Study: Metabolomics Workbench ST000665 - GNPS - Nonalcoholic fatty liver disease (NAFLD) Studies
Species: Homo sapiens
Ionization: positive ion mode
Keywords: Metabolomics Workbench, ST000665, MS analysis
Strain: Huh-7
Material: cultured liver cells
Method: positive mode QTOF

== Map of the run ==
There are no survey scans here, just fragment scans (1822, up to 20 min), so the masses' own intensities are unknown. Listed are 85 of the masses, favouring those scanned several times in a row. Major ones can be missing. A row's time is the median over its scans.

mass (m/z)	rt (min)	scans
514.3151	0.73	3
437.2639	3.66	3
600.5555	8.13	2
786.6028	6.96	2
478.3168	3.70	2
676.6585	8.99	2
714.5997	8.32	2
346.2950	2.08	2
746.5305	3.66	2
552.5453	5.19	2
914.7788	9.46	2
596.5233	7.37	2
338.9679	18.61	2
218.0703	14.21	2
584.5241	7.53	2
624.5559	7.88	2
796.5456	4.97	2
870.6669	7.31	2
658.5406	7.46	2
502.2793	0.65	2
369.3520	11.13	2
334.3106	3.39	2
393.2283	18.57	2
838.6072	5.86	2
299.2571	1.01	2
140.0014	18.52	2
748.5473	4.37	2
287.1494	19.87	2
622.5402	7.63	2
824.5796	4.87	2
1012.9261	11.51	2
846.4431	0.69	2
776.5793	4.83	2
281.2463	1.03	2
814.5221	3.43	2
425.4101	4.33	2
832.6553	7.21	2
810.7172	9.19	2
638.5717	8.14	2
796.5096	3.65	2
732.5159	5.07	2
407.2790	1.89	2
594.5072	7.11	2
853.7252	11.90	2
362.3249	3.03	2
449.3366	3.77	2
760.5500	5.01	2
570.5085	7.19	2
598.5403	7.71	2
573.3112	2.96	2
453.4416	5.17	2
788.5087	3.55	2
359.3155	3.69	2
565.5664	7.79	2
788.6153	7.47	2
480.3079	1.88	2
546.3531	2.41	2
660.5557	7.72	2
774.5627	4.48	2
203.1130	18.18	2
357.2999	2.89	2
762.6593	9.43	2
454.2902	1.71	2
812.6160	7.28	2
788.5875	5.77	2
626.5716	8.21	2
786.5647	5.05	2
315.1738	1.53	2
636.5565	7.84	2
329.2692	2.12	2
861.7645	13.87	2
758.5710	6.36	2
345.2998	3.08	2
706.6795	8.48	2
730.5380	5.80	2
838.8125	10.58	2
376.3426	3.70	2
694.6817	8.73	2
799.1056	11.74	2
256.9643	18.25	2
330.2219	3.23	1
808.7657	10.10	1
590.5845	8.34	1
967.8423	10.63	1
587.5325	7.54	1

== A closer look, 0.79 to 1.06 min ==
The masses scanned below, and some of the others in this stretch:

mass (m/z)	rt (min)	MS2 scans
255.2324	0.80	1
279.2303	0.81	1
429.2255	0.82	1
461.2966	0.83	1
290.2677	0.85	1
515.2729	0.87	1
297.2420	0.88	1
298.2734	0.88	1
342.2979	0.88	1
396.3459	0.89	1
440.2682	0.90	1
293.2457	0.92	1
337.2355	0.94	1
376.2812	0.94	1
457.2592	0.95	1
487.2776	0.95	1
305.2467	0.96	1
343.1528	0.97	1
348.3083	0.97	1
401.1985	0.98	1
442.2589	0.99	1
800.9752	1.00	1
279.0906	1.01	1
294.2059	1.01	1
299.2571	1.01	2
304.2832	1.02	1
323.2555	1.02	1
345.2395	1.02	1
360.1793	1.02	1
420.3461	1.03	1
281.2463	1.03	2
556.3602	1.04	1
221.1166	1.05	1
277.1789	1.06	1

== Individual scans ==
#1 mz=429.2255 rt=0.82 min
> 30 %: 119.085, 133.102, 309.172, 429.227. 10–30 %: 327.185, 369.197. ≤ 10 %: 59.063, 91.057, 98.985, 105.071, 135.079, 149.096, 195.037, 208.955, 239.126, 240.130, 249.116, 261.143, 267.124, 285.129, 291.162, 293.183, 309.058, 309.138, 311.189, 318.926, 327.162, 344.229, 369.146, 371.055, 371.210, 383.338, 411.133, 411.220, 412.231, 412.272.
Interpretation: Small ions: 133.102 C10H13+, 119.085 C9H11+. Formula: undetermined. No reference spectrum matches.

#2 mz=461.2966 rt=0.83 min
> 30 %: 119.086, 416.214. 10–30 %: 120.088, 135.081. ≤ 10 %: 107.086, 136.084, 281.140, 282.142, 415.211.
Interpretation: Small ions: 135.081 C9H11O+, 119.086 C9H11+. Formula: undetermined. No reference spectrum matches.

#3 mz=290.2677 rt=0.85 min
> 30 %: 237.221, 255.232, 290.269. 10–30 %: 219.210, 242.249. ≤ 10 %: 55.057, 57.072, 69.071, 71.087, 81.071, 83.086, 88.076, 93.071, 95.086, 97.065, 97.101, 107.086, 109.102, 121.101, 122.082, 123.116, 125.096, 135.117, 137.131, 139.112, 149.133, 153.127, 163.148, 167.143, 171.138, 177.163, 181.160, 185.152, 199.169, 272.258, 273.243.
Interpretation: The ion is C16H36NO3+.
Fragment ions:
- 290.269: C16H36NO3+ (precursor)
- 273.243: C16H33O3+ loss of NH3
- 255.232: C16H31O2+ loss of H2O + NH3
- 242.249: C15H32NO+ loss of CH4O2
- 237.221: C16H29O+ loss of 2 H2O + NH3
- 219.210: C16H27+
- 153.127: C10H17O+
- 149.133: C11H17+
- 139.112: C9H15O+
- 135.117: C10H15+
- 121.101: C9H13+
- 95.086: C7H11+
- 83.086: C6H11+
- 69.071: C5H9+

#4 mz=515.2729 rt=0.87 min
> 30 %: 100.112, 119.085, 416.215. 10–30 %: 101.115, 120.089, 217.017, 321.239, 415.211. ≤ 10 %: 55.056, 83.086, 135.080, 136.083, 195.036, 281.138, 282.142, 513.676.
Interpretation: Small ions: 119.085 C9H11+, 100.112 C6H14N+, 83.086 C6H11+. Formula: undetermined. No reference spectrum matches.

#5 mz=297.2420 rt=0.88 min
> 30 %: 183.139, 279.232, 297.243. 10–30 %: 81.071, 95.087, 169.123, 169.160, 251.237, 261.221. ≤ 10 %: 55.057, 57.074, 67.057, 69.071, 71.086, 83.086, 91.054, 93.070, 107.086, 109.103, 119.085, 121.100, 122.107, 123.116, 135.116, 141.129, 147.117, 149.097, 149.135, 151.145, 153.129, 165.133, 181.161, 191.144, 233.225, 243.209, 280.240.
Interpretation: The ion is C18H33O3+.
Fragment ions:
- 297.243: C18H33O3+ (precursor)
- 279.232: C18H31O2+ loss of H2O
- 261.221: C18H29O+ loss of 2 H2O
- 251.237: C17H31O+ loss of CH2O2
- 183.139: C11H19O2+
- 169.160: C11H21O+
- 169.123: C10H17O2+
- 153.129: C10H17O+
- 147.117: C11H15+
- 135.116: C10H15+
- 107.086: C8H11+
- 95.087: C7H11+
- 93.070: C7H9+
- 81.071: C6H9+

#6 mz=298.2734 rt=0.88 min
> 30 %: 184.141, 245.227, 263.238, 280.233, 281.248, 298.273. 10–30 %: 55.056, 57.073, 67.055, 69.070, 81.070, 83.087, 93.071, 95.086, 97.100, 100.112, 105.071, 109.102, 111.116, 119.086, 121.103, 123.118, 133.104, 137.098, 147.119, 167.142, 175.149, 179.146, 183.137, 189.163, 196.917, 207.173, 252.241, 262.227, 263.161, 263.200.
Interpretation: The ion is C18H36NO2+.

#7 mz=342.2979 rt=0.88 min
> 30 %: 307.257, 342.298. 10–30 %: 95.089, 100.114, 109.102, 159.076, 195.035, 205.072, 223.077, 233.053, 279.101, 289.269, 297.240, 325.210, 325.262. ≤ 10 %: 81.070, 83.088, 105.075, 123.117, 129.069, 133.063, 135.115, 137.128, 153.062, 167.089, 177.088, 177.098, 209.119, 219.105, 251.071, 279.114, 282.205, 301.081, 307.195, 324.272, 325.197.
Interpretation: Losses from the precursor: C2H7N to 297.240. Small ions: 123.117 C9H15+, 109.102 C8H13+, 81.070 C6H9+. Formula: undetermined. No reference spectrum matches.

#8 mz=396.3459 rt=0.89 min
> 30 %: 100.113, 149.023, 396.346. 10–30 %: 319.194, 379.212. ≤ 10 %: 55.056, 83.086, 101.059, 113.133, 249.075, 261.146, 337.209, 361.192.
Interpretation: Small ions: 100.113 C6H14N+, 83.086 C6H11+. Formula: undetermined. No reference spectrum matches.

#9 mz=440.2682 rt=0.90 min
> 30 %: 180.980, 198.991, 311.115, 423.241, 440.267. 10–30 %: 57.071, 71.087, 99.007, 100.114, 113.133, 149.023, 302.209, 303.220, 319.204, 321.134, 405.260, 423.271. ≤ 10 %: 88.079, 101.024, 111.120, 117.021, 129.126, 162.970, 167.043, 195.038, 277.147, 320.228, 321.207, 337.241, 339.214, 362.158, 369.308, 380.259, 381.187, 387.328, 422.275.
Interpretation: [M+NH4]+ of C20H38O7S, probably Docusate, CCCCC(CC)COC(=O)CC(C(=O)OCC(CC)CCCC)S(=O)(=O)O. Likely class: Fatty Acyls.
Fragment ions:
- 440.267: C20H42NO7S+ (precursor)
- 423.241: C20H39O7S+ loss of NH3
- 337.241: C17H37O4S+
- 321.207: C19H29O4+
- 320.228: C16H34NO3S+
- 311.115: C12H23O7S+
- 303.220: C19H29NO2+•
- 277.147: C13H25O4S+
- 198.991: C4H7O7S+
- 180.980: C4H5O6S+
- 162.970: C4H3O5S+
- 149.023: C8H5O3+
- 113.133: C8H17+ from *CC(CC)CCCC
- 101.024: C4H5O3+
- 99.007: C4H3O3+
- 71.087: C5H11+
Chance of each structure for C20H38O7S [M+NH4]+:
- Docusate, CCCCC(CC)COC(=O)CC(C(=O)OCC(CC)CCCC)S(=O)(=O)O (73%)
- 1,4-dioctoxy-1,4-dioxobutane-2-sulfonic acid, CCCCCCCCOC(=O)CC(C(=O)OCCCCCCCC)S(=O)(=O)O (4%)
- something else (23%)

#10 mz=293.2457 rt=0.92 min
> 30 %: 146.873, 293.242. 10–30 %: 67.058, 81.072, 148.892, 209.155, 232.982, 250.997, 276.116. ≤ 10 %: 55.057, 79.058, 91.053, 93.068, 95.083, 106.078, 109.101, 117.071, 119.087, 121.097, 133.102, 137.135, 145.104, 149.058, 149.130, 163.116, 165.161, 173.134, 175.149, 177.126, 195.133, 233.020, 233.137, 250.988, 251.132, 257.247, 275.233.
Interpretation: Small ions: 109.101 C8H13+. Formula: undetermined. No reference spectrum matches.

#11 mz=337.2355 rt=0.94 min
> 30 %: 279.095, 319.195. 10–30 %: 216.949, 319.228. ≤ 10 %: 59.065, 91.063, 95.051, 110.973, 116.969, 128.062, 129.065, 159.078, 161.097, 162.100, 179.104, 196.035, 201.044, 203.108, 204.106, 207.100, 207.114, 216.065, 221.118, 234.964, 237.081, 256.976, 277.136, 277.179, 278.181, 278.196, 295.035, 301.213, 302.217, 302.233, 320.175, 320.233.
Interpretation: Tentative composition C20H33O4+. This spectrum alone may not be enough to confirm it.

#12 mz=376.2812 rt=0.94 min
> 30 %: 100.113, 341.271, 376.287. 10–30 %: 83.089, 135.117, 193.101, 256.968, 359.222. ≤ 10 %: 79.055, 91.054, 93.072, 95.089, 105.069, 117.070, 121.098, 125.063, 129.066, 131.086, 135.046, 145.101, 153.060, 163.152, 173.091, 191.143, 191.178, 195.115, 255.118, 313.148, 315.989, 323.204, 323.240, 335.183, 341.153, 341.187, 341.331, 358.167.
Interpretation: Small ions: 145.101 C11H13+, 135.117 C10H15+, 131.086 C10H11+, 117.070 C9H9+, 100.113 C6H14N+, 91.054 C7H7+. Formula: undetermined. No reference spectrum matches.

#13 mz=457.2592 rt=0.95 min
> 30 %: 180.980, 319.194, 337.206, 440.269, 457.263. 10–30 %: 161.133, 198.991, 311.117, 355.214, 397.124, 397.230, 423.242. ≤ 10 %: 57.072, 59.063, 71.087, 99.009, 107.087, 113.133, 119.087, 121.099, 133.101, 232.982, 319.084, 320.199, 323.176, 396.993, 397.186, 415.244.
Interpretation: Small ions: 161.133 C12H17+, 133.101 C10H13+, 119.087 C9H11+, 113.133 C8H17+. Formula: undetermined. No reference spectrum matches.

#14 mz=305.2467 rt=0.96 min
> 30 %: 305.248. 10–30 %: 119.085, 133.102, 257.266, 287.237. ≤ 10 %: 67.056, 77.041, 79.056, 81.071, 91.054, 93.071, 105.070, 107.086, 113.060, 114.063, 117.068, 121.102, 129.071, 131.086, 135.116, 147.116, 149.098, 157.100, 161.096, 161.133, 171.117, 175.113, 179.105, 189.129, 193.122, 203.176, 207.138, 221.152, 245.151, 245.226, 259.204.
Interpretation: The ion is C20H33O2+.
Fragment ions:
- 305.248: C20H33O2+ (precursor)
- 287.237: C20H31O+ loss of H2O
- 245.226: C18H29+ loss of C2H4O2
- 207.138: C13H19O2+ loss of C7H14
- 193.122: C12H17O2+
- 189.129: C13H17O+
- 175.113: C12H15O+
- 161.133: C12H17+
- 161.096: C11H13O+
- 135.116: C10H15+
- 133.102: C10H13+
- 131.086: C10H11+
- 129.071: C10H9+
- 121.102: C9H13+
- 119.085: C9H11+
- 113.060: C6H9O2+
- 107.086: C8H11+
- 105.070: C8H9+
- 93.071: C7H9+
- 91.054: C7H7+

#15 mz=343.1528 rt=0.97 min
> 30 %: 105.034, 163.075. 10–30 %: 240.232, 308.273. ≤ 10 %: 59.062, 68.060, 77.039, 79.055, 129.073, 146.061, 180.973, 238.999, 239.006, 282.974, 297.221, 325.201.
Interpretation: Tentative composition C20H23O5+. A better scan would help confirm this.
Fragment ions:
- 163.075: C10H11O2+
- 105.034: C7H5O+
Chance of each structure for C20H22O5 [M+H]+:
- Di(propylene glycol) dibenzoate, CC(COCC(C)OC(=O)c1ccccc1)OC(=O)c1ccccc1 (38%)
- 2-(2-benzoyloxypropoxy)propyl benzoate, CC(COC(=O)c1ccccc1)OCC(C)OC(=O)c1ccccc1 (5%)
- 3-(3-benzoyloxypropoxy)propyl benzoate, O=C(OCCCOCCCOC(=O)c1ccccc1)c1ccccc1 (4%)
- 3-(2-benzoyloxypropoxy)propyl benzoate, CC(COCCCOC(=O)c1ccccc1)OC(=O)c1ccccc1 (3%)
- something else (50%)

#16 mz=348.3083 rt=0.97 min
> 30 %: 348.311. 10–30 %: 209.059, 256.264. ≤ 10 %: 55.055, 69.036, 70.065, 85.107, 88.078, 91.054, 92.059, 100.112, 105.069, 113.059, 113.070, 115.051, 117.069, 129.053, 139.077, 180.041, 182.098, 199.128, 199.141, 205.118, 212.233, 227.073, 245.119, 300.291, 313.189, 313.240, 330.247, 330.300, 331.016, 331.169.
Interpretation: Small ions: 100.112 C6H14N+, 55.055 C4H7+. Formula: undetermined. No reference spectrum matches.

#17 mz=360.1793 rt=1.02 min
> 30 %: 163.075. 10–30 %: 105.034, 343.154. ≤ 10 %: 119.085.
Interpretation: Likely Di(propylene glycol) dibenzoate, CC(COCC(C)OC(=O)c1ccccc1)OC(=O)c1ccccc1 or a close isomer (C20H22O5, [M+NH4]+). Likely class: Benzene and substituted derivatives.
Fragment ions:
- 343.154: C20H23O5+ loss of NH3
- 163.075: C10H11O2+
- 105.034: C7H5O+
Chance of each structure for C20H22O5 [M+NH4]+:
- Di(propylene glycol) dibenzoate, CC(COCC(C)OC(=O)c1ccccc1)OC(=O)c1ccccc1 (50%)
- 2-(2-benzoyloxypropoxy)propyl benzoate, CC(COC(=O)c1ccccc1)OCC(C)OC(=O)c1ccccc1 (20%)
- 2-(1-benzoyloxypropan-2-yloxy)propyl benzoate, CC(COC(=O)c1ccccc1)OC(C)COC(=O)c1ccccc1 (11%)
- 3-(3-benzoyloxypropoxy)propyl benzoate, O=C(OCCCOCCCOC(=O)c1ccccc1)c1ccccc1 (5%)
- something else (14%)

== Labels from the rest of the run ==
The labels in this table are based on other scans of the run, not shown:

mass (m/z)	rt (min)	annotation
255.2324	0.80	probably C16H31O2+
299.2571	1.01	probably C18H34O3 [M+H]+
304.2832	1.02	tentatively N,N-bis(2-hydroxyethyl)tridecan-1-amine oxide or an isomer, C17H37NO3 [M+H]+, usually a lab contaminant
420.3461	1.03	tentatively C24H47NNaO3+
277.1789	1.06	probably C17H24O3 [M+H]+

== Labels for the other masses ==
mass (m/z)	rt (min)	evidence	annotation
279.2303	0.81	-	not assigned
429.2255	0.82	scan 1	not assigned
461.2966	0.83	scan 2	not assigned
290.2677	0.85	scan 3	C16H36NO3+
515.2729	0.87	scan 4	not assigned
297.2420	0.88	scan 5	C18H33O3+
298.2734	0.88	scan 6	probably C18H36NO2+
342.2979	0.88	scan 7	not assigned
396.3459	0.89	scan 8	not assigned
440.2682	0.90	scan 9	likely Docusate, C20H38O7S [M+NH4]+, usually a lab contaminant
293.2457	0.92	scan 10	not assigned
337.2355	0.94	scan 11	tentatively C20H33O4+
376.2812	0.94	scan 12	not assigned
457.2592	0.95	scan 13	not assigned
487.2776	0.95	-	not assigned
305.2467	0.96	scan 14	C20H33O2+
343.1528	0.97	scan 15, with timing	probably [M+H]+ of the molecule that gives 360.1793 (likely Di(propylene glycol) dibenzoate or an isomer), usually a lab contaminant
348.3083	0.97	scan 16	not assigned
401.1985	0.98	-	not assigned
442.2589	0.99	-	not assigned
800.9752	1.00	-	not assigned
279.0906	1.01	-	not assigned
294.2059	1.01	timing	probably [M+NH4]+ of the molecule that gives 277.1789 (C17H24O3)
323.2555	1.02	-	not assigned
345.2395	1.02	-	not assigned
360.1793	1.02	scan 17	likely Di(propylene glycol) dibenzoate or an isomer, C20H22O5 [M+NH4]+, usually a lab contaminant
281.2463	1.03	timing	probably [M+H-H2O]+ of the molecule that gives 299.2571 (C18H34O3)
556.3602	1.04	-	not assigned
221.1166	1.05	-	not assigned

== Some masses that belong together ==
- At 1.01 min, 2 masses probably come from one molecule, C18H34O3: 299.2571 [M+H]+ and 281.2463 [M+H-H2O]+.
- At 1.02 min, 2 masses probably come from one molecule, likely Di(propylene glycol) dibenzoate or an isomer (C20H22O5), usually a lab contaminant: 360.1793 [M+NH4]+ and 343.1528 [M+H]+.
- At 1.06 min, 2 masses probably come from one molecule, C17H24O3: 277.1789 [M+H]+ and 294.2059 [M+NH4]+.